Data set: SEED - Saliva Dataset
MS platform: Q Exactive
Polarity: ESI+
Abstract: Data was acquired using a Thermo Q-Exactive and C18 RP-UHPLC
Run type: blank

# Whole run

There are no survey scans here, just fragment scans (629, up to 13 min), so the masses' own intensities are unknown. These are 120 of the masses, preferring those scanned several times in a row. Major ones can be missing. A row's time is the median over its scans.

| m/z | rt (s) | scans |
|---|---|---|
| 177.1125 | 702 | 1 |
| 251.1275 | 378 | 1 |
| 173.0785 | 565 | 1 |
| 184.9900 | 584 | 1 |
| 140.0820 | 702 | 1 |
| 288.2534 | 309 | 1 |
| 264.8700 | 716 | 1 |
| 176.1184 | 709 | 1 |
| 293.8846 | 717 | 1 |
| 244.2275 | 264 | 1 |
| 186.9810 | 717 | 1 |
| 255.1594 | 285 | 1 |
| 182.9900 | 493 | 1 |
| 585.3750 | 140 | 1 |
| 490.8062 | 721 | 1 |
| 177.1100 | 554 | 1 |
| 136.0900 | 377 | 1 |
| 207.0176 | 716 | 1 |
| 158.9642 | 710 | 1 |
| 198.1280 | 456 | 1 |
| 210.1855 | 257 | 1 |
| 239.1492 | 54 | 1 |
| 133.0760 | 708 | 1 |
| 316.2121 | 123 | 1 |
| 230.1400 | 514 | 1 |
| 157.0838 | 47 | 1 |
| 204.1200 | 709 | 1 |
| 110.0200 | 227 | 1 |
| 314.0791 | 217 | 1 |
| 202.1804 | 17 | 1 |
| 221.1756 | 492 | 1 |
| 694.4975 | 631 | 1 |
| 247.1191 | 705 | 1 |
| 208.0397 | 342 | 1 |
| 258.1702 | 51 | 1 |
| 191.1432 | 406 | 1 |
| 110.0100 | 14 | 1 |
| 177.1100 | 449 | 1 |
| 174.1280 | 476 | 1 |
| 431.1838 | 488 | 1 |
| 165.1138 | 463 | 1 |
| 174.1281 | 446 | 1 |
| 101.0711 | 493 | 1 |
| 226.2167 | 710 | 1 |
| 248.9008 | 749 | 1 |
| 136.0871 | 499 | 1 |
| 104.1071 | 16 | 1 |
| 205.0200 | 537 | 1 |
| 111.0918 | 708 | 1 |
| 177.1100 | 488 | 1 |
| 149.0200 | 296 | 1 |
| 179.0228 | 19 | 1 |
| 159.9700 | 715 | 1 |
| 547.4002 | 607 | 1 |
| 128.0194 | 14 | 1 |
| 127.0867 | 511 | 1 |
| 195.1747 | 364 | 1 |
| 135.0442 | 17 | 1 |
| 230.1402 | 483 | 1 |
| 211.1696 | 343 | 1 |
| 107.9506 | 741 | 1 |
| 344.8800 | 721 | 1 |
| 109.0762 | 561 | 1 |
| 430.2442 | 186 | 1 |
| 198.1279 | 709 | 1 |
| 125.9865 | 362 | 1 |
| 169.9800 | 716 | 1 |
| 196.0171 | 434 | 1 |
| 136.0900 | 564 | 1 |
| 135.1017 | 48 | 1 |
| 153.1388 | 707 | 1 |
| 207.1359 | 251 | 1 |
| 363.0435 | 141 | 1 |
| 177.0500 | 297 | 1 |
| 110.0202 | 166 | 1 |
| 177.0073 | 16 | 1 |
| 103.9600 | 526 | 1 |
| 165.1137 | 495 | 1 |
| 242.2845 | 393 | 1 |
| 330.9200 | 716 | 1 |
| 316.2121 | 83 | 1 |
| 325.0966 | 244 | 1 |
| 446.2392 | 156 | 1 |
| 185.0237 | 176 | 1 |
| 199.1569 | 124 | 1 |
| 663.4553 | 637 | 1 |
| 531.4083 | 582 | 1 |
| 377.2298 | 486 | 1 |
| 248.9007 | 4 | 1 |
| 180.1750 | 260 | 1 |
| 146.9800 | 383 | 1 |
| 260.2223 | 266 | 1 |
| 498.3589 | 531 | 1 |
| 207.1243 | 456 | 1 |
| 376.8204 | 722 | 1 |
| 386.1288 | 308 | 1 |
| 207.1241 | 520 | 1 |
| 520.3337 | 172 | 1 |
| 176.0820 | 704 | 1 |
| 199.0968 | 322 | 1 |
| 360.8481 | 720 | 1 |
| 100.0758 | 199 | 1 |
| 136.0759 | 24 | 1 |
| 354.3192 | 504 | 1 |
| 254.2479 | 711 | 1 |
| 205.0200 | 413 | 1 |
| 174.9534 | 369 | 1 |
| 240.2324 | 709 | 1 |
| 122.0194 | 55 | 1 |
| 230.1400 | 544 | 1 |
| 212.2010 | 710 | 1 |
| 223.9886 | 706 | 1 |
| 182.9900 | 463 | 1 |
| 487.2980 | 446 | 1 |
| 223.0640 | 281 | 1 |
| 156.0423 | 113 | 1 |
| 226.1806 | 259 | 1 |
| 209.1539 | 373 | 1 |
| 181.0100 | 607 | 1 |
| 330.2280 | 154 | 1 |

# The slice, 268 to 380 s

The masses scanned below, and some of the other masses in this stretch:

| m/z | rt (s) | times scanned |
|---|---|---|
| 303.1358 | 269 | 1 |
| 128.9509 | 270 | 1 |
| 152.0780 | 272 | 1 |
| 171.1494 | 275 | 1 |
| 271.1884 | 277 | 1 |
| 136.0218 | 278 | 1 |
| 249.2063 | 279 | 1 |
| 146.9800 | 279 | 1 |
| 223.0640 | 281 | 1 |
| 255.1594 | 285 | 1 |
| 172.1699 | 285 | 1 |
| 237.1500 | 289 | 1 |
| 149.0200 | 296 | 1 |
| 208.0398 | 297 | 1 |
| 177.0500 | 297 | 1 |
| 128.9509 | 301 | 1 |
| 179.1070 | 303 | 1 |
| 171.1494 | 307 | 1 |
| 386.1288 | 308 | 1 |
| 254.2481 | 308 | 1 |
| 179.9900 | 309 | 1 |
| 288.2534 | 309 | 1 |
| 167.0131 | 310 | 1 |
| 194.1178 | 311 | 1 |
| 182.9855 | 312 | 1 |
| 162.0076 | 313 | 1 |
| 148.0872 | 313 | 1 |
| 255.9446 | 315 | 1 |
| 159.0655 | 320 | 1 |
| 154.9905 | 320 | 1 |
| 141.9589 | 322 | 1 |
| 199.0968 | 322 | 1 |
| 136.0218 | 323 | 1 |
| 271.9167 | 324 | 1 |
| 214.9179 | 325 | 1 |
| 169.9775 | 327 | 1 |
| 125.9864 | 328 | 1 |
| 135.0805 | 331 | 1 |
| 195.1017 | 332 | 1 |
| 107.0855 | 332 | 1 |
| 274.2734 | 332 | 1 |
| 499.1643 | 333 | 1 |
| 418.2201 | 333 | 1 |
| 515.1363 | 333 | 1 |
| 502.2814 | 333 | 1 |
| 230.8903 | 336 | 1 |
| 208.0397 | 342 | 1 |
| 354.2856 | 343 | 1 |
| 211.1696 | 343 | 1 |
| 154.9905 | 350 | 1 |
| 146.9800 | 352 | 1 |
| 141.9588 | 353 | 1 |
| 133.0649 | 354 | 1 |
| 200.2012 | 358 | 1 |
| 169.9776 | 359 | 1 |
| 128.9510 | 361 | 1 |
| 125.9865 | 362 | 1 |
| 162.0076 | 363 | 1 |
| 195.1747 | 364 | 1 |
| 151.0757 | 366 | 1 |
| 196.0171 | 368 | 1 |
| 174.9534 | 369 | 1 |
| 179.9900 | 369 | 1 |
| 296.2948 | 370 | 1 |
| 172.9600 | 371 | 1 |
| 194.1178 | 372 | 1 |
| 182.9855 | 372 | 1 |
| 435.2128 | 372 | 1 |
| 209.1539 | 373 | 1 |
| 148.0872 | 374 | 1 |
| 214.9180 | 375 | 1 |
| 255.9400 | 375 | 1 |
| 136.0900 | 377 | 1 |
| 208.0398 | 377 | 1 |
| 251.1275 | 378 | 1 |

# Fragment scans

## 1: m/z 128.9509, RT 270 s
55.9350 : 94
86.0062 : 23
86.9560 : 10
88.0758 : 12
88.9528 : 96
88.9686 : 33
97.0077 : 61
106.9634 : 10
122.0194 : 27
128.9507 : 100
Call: Reads as inorganic or metal-containing ion. Confidence 0.80.

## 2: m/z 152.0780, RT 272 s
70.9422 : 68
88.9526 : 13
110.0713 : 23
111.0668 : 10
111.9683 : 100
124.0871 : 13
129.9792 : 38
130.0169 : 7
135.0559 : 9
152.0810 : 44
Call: No confident match or formula.

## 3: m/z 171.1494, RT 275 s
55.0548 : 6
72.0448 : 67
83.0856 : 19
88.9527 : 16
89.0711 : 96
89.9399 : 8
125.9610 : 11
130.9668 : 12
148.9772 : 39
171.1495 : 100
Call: Ion C9H19N2O+, likely [M+H]+ of C9H18N2O; structure open. Confidence 0.88.
Structure candidates for C9H18N2O [M+H]+, most likely first:
  3-Cyclohexyl-1,1-dimethylurea, CN(C)C(=O)NC1CCCCC1, p=0.49
  none of these, p=0.51
Fragment ions:
  171.1495 precursor
  89.0711 C3H9N2O+ (C6H10 lost)
  83.0856 C6H11+ (C3H8N2O lost)
  72.0448 C3H6NO+ (C6H13N lost)
  55.0548 C4H7+ (C5H12N2O lost)

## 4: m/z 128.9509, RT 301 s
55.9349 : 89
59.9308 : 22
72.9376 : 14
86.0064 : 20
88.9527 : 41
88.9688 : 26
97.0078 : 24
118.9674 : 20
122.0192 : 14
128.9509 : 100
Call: Reads as inorganic or metal-containing ion. Confidence 0.80.

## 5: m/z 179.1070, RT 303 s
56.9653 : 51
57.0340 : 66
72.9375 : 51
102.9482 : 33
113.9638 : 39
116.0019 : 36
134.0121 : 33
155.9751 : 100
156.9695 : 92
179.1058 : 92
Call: Tentative composition C11H15O2+. A better scan would help confirm this. Some main peaks are unassigned, so the spectrum may be mixed.

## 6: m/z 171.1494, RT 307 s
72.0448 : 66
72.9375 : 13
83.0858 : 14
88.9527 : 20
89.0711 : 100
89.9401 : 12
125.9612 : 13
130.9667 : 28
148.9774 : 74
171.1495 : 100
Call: [M+H]+ of C9H18N2O; best candidate, uncertain: 3-Cyclohexyl-1,1-dimethylurea, CN(C)C(=O)NC1CCCCC1.

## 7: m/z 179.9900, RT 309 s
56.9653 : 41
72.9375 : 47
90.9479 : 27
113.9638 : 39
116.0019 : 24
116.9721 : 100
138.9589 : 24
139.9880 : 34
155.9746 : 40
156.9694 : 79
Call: Reads as inorganic or metal-containing ion. Confidence 0.80.

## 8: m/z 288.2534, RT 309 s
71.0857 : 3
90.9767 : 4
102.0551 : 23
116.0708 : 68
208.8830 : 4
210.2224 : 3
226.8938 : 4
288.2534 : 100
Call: [M+H]+ of C16H33NO3; probably 2-(dodecylamino)-3-hydroxybutanoic acid, CCCCCCCCCCCCNC(C(=O)O)C(C)O or a near isomer. Confidence 0.79.
Structure candidates for C16H33NO3 [M+H]+, most likely first:
  2-(dodecylamino)-3-hydroxybutanoic acid, CCCCCCCCCCCCNC(C(=O)O)C(C)O, p=0.35
  3-[2-hydroxydodecyl(methyl)amino]propanoic acid, CCCCCCCCCCC(O)CN(C)CCC(=O)O, p=0.06
  none of these, p=0.59
Fragment ions:
  288.2534 precursor
  210.2224 C14H28N+ (C2H6O3 lost)
  116.0708 C5H10NO2+ (C11H24O lost)
  102.0551 C4H8NO2+ (C12H26O lost)
  71.0857 C5H11+

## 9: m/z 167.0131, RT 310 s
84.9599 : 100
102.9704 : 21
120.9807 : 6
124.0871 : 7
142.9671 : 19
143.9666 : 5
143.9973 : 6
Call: Reads as inorganic or metal-containing ion. Confidence 0.80.

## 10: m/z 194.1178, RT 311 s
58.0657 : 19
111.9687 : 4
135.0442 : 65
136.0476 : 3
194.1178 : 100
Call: [M]+ of C11H16NO2; best candidate, uncertain: (4-carboxyphenyl)methyl-trimethylazanium, C[N+](C)(C)Cc1ccc(C(=O)O)cc1. Confidence 0.58.
Structure candidates for C11H16NO2 [M]+, most likely first:
  (4-carboxyphenyl)methyl-trimethylazanium, C[N+](C)(C)Cc1ccc(C(=O)O)cc1, p=0.58
  (3-carboxyphenyl)methyl-trimethylazanium, C[N+](C)(C)Cc1cccc(C(=O)O)c1, p=0.06
  none of these, p=0.36
Fragment ions:
  194.1178 precursor
  135.0442 C8H7O2+ (C3H9N lost)
  58.0657 C3H8N+ (C8H8O2 lost)

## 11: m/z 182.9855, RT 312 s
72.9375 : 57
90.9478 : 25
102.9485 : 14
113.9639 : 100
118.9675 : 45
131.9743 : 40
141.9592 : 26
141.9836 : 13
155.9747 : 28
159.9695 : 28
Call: Reads as inorganic or metal-containing ion. Confidence 0.80.

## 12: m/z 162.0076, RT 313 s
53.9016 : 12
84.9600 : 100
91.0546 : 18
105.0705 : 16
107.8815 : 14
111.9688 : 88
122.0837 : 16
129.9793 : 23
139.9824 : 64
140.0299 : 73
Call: Reads as inorganic or metal-containing ion. Confidence 0.80.

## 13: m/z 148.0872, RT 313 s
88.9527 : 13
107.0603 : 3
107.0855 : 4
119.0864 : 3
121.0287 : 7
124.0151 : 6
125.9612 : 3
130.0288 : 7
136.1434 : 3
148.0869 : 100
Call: Tentative composition C8H10N3+. The call may need more than this one scan.

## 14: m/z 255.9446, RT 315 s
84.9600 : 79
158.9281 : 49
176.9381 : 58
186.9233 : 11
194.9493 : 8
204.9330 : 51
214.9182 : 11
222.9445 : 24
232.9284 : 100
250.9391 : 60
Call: Reads as inorganic or metal-containing ion. Confidence 0.80.

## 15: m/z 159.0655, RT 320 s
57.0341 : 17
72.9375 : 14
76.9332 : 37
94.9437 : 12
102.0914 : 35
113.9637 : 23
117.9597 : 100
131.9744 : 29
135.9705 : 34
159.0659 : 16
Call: Ion formula C7H11O4+; adduct and structure open. A better scan would help confirm this. Some main peaks are unassigned, so the spectrum may be mixed.

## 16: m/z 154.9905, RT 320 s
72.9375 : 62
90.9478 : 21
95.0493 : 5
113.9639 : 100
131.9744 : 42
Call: Reads as inorganic or metal-containing ion. Confidence 0.80.

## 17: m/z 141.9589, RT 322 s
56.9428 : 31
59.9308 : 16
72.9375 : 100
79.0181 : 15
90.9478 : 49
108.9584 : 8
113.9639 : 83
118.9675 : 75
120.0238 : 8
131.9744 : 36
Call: Reads as inorganic or metal-containing ion. Confidence 0.80.

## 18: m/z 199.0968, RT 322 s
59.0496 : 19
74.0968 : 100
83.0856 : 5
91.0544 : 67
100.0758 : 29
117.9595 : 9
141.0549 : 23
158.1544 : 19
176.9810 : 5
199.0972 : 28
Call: Ion C10H15O4+, likely [M+H]+ of C10H14O4; structure open.

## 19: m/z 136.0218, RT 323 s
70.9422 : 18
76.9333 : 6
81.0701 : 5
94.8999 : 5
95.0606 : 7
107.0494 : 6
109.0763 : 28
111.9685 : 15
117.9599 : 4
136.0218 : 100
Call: Unassigned.

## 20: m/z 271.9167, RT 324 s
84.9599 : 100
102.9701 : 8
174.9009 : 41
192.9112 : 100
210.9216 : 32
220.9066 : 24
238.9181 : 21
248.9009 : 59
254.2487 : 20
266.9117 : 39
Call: Reads as inorganic or metal-containing ion. Confidence 0.80.

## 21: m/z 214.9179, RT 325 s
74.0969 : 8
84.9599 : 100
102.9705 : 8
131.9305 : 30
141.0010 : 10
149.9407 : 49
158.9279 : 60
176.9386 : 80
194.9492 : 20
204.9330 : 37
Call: Reads as inorganic or metal-containing ion. Confidence 0.80.

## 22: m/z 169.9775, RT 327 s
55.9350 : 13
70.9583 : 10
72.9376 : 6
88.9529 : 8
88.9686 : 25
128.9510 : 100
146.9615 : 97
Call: Reads as inorganic or metal-containing ion. Confidence 0.80.

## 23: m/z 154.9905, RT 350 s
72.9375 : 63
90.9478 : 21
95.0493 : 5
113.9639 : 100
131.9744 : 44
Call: Reads as inorganic or metal-containing ion. Confidence 0.80.

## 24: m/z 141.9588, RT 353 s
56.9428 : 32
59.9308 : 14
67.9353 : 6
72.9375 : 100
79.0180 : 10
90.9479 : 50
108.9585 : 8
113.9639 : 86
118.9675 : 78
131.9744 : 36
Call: Reads as inorganic or metal-containing ion. Confidence 0.80.

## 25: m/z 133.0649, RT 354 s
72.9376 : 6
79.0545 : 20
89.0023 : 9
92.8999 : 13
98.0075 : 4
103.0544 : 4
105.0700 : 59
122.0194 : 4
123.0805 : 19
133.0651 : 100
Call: Ion C9H9O+, likely [M+H-H2O]+ of C9H10O2; structure open. Confidence 0.81. Likely class: Benzene and substituted derivatives. A better scan would help confirm this.
Structure candidates for C9H10O2 [M+H-H2O]+, most likely first:
  3,4-Dimethylbenzoic acid, Cc1ccc(C(=O)O)cc1C, p=0.08
  3,5-dimethylbenzoic acid, Cc1cc(C)cc(C(=O)O)c1, p=0.06
  4-ethylbenzoic-acid, CCc1ccc(C(=O)O)cc1, p=0.06
  none of these, p=0.80
Fragment ions:
  133.0651 precursor
  105.0700 C8H9+ (CO lost)
  103.0544 C8H7+ (CH2O lost)
  79.0545 C6H7+ (C3H2O lost)

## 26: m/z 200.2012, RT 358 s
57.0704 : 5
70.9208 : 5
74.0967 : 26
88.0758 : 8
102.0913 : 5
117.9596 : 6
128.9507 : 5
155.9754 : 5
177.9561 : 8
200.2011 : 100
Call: Ion C12H26NO+, likely [M+H]+ of C12H25NO; structure open. A better scan would help confirm this. Confidence 0.93.
Structure candidates for C12H25NO [M+H]+, most likely first:
  Dodecanamide, CCCCCCCCCCCC(N)=O, p=0.25
  4-octylmorpholine, CCCCCCCCN1CCOCC1, p=0.05
  none of these, p=0.70
Fragment ions:
  200.2011 precursor
  102.0913 C5H12NO+ (C7H14 lost)
  88.0758 C4H10NO+ (C8H16 lost)
  74.0967 C4H12N+ (C8H14O lost)
  57.0704 C4H9+ (C8H17NO lost)

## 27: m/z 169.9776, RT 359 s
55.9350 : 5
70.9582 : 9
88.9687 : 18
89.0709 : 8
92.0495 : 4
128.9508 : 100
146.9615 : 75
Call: Reads as inorganic or metal-containing ion. Confidence 0.80.

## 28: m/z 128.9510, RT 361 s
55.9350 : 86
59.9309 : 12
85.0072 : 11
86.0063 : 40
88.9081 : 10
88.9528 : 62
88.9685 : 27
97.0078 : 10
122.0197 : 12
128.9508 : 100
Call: Reads as inorganic or metal-containing ion. Confidence 0.80.

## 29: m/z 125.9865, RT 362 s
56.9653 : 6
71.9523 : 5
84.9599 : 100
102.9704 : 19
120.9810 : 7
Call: Probably not a sample metabolite as such: calcium adduct ion, CaC3H4NO2+. Confidence 0.65.

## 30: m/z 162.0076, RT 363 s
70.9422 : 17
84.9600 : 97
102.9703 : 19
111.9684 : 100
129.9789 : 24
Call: Reads as inorganic or metal-containing ion. Confidence 0.80.

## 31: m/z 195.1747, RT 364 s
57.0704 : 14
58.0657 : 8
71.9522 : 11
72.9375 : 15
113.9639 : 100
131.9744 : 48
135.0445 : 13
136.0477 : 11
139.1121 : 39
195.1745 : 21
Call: Tentative composition C13H23O+. Another ion of the same compound would help confirm this. Some main peaks are unassigned, so the spectrum may be mixed.

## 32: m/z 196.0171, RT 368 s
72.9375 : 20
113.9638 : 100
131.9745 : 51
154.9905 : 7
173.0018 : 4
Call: Reads as inorganic or metal-containing ion. Confidence 0.80.

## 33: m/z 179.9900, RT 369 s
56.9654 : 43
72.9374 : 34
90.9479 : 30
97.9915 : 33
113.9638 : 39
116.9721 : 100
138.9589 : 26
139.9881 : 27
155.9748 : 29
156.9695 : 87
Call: Reads as inorganic or metal-containing ion. Confidence 0.80.

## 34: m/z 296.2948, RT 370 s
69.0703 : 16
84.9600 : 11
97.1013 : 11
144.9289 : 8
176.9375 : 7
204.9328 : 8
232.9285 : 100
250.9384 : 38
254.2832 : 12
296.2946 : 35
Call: Reads as inorganic or metal-containing ion. Confidence 0.80.

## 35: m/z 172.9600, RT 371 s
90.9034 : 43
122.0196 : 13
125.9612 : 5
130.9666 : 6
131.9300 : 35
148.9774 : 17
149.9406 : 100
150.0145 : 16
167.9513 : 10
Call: Reads as inorganic or metal-containing ion. Confidence 0.80.

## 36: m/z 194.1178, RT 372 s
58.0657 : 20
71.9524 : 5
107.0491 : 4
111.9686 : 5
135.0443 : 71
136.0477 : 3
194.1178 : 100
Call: Ion C11H16NO2+, likely [M]+ of C11H16NO2; structure open. A better scan would help confirm this. Confidence 0.76.
Structure candidates for C11H16NO2 [M]+, most likely first:
  (4-carboxyphenyl)methyl-trimethylazanium, C[N+](C)(C)Cc1ccc(C(=O)O)cc1, p=0.43
  (3-carboxyphenyl)methyl-trimethylazanium, C[N+](C)(C)Cc1cccc(C(=O)O)c1, p=0.03
  none of these, p=0.54
Fragment ions:
  194.1178 precursor
  135.0443 C8H7O2+ (C3H9N lost)
  107.0491 C7H7O+ (C4H9NO lost)
  58.0657 C3H8N+ (C8H8O2 lost)

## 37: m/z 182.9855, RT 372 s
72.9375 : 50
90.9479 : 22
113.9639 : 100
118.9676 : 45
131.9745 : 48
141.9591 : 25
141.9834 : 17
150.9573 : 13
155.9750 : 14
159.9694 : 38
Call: Reads as inorganic or metal-containing ion. Confidence 0.80.

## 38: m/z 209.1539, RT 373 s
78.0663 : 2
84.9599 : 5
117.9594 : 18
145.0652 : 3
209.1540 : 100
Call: Tentative composition C13H21O2+.

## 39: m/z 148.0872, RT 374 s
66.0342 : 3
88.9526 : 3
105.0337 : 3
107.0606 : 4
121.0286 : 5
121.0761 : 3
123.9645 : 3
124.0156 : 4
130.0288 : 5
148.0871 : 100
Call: Ion formula C8H10N3+; adduct and structure open. A better scan would help confirm this.

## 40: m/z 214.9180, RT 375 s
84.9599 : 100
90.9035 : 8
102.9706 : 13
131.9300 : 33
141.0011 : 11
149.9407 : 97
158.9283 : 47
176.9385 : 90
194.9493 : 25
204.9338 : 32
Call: Reads as inorganic or metal-containing ion. Confidence 0.80.

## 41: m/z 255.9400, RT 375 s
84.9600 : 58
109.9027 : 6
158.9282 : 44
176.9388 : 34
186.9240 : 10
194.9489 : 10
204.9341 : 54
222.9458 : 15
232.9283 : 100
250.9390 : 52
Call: Reads as inorganic or metal-containing ion. Confidence 0.80.

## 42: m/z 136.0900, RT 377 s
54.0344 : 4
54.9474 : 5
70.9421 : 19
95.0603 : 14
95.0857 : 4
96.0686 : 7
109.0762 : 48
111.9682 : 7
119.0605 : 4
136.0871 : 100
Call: Ion C7H10N3+, likely [M+H]+ of C7H9N3; structure open. Confidence 0.88.
Structure candidates for C7H9N3 [M+H]+, most likely first:
  6,7-dihydro-5H-cyclopenta[d]pyrimidin-4-amine, Nc1ncnc2c1CCC2, p=0.11
  N,N-dimethyl-1,3-diazacyclohepta-2,4,6,7-tetraen-5-amine, CN(C)C1=CN=CN=C=C1, p=0.03
  none of these, p=0.86
Fragment ions:
  136.0871 precursor
  119.0605 C7H7N2+ (NH3 lost)
  109.0762 C6H9N2+ (HCN lost)
  95.0603 C5H7N2+ (C2H3N lost)
  54.0344 C3H4N+ (C4H6N2 lost)

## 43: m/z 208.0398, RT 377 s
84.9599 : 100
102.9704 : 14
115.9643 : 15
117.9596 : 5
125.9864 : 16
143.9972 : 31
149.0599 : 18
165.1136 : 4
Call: Probably not a sample metabolite as such: calcium adduct ion, CaC7H10N3O2+. Confidence 0.80.

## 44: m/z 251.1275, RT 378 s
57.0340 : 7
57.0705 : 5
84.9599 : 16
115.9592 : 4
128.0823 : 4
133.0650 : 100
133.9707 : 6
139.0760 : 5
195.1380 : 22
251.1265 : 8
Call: Tentative composition C14H19O4+. Confidence 0.51.
Fragment ions:
  251.1265 precursor
  195.1380 C12H19O2+ (C2O2 lost)
  139.0760 C8H11O2+ (C6H8O2 lost)
  133.0650 C9H9O+ (C5H10O3 lost)
  57.0705 C4H9+ (C10H10O4 lost)
  57.0340 C3H5O+ (C11H14O3 lost)

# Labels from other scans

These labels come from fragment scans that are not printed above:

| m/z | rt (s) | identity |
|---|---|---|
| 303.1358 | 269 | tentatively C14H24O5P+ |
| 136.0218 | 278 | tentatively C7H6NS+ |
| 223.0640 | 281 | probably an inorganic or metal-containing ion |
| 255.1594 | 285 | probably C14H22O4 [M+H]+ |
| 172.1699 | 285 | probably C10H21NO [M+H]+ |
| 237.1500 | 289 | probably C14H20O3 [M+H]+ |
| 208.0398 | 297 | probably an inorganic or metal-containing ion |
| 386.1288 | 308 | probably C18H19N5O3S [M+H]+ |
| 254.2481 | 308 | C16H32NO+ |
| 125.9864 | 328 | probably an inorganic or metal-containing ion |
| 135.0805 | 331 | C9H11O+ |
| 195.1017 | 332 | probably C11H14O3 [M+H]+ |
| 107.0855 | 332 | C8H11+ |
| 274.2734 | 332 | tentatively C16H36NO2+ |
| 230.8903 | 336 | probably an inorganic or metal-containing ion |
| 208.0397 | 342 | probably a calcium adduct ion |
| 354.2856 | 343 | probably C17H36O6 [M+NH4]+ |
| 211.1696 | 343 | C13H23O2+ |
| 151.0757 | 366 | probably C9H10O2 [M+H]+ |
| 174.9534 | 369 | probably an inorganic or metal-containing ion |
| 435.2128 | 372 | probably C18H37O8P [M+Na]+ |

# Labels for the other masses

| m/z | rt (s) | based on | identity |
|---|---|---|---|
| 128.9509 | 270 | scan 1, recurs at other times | probably an inorganic or metal-containing ion (perhaps background, or a peak's tail) |
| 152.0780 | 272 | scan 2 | unassigned |
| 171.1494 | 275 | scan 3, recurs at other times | probably C9H18N2O [M+H]+ (perhaps background, or a peak's tail) |
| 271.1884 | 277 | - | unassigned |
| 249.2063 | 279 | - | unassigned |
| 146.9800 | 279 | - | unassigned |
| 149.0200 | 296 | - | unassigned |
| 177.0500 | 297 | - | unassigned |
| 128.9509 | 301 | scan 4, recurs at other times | probably an inorganic or metal-containing ion (perhaps background, or a peak's tail) |
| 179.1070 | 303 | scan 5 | tentatively C11H15O2+ (the spectrum may be mixed) |
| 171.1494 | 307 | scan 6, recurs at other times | tentatively 3-Cyclohexyl-1,1-dimethylurea, C9H18N2O [M+H]+ (perhaps background, or a peak's tail) |
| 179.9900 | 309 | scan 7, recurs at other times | probably an inorganic or metal-containing ion (perhaps background, or a peak's tail) |
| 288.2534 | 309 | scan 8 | likely 2-(dodecylamino)-3-hydroxybutanoic acid or an isomer, C16H33NO3 [M+H]+ |
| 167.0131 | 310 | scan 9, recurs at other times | probably an inorganic or metal-containing ion (perhaps background, or a peak's tail) |
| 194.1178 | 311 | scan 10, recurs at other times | tentatively (4-carboxyphenyl)methyl-trimethylazanium, C11H16NO2 [M]+, usually a lab contaminant (perhaps background, or a peak's tail) |
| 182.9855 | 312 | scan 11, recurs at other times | probably an inorganic or metal-containing ion (perhaps background, or a peak's tail) |
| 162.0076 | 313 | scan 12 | probably an inorganic or metal-containing ion |
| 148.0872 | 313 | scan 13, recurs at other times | tentatively C8H10N3+ (perhaps background, or a peak's tail) |
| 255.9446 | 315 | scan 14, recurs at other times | probably an inorganic or metal-containing ion (perhaps background, or a peak's tail) |
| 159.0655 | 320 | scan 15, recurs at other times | probably C7H11O4+ (the spectrum may be mixed) (perhaps background, or a peak's tail) |
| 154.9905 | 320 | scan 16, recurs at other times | probably an inorganic or metal-containing ion (perhaps background, or a peak's tail) |
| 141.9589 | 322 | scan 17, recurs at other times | probably an inorganic or metal-containing ion (perhaps background, or a peak's tail) |
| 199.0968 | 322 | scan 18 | probably C10H14O4 [M+H]+ |
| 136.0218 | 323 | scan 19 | unassigned |
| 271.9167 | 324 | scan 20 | probably an inorganic or metal-containing ion |
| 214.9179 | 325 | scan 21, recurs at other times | probably an inorganic or metal-containing ion (perhaps background, or a peak's tail) |
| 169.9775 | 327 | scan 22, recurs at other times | probably an inorganic or metal-containing ion (perhaps background, or a peak's tail) |
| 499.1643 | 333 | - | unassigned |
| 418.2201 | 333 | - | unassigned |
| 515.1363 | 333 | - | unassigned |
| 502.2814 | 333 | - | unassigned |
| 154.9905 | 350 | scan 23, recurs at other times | probably an inorganic or metal-containing ion (perhaps background, or a peak's tail) |
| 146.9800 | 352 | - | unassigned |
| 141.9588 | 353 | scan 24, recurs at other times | probably an inorganic or metal-containing ion (perhaps background, or a peak's tail) |
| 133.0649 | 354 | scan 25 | probably C9H10O2 [M+H-H2O]+ |
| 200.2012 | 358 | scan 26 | probably C12H25NO [M+H]+ |
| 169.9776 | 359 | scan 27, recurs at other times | probably an inorganic or metal-containing ion (perhaps background, or a peak's tail) |
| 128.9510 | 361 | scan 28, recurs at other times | probably an inorganic or metal-containing ion (perhaps background, or a peak's tail) |
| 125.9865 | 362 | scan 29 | probably a calcium adduct ion |
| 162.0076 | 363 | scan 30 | probably an inorganic or metal-containing ion |
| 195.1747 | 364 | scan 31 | tentatively C13H23O+ (the spectrum may be mixed) |
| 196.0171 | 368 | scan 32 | probably an inorganic or metal-containing ion |
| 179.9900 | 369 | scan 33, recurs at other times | probably an inorganic or metal-containing ion (perhaps background, or a peak's tail) |
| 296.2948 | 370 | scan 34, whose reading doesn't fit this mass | unassigned |
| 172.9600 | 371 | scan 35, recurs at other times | probably an inorganic or metal-containing ion (perhaps background, or a peak's tail) |
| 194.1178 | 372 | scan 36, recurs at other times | probably C11H16NO2 [M]+ (perhaps background, or a peak's tail) |
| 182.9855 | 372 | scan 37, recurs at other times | probably an inorganic or metal-containing ion (perhaps background, or a peak's tail) |
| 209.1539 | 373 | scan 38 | tentatively C13H21O2+ |
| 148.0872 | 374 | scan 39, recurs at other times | probably C8H10N3+ (perhaps background, or a peak's tail) |
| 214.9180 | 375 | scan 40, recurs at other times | probably an inorganic or metal-containing ion (perhaps background, or a peak's tail) |
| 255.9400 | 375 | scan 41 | probably an inorganic or metal-containing ion |
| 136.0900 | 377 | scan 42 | probably C7H9N3 [M+H]+ |
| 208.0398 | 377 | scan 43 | probably a calcium adduct ion |
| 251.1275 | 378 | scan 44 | tentatively C14H19O4+ |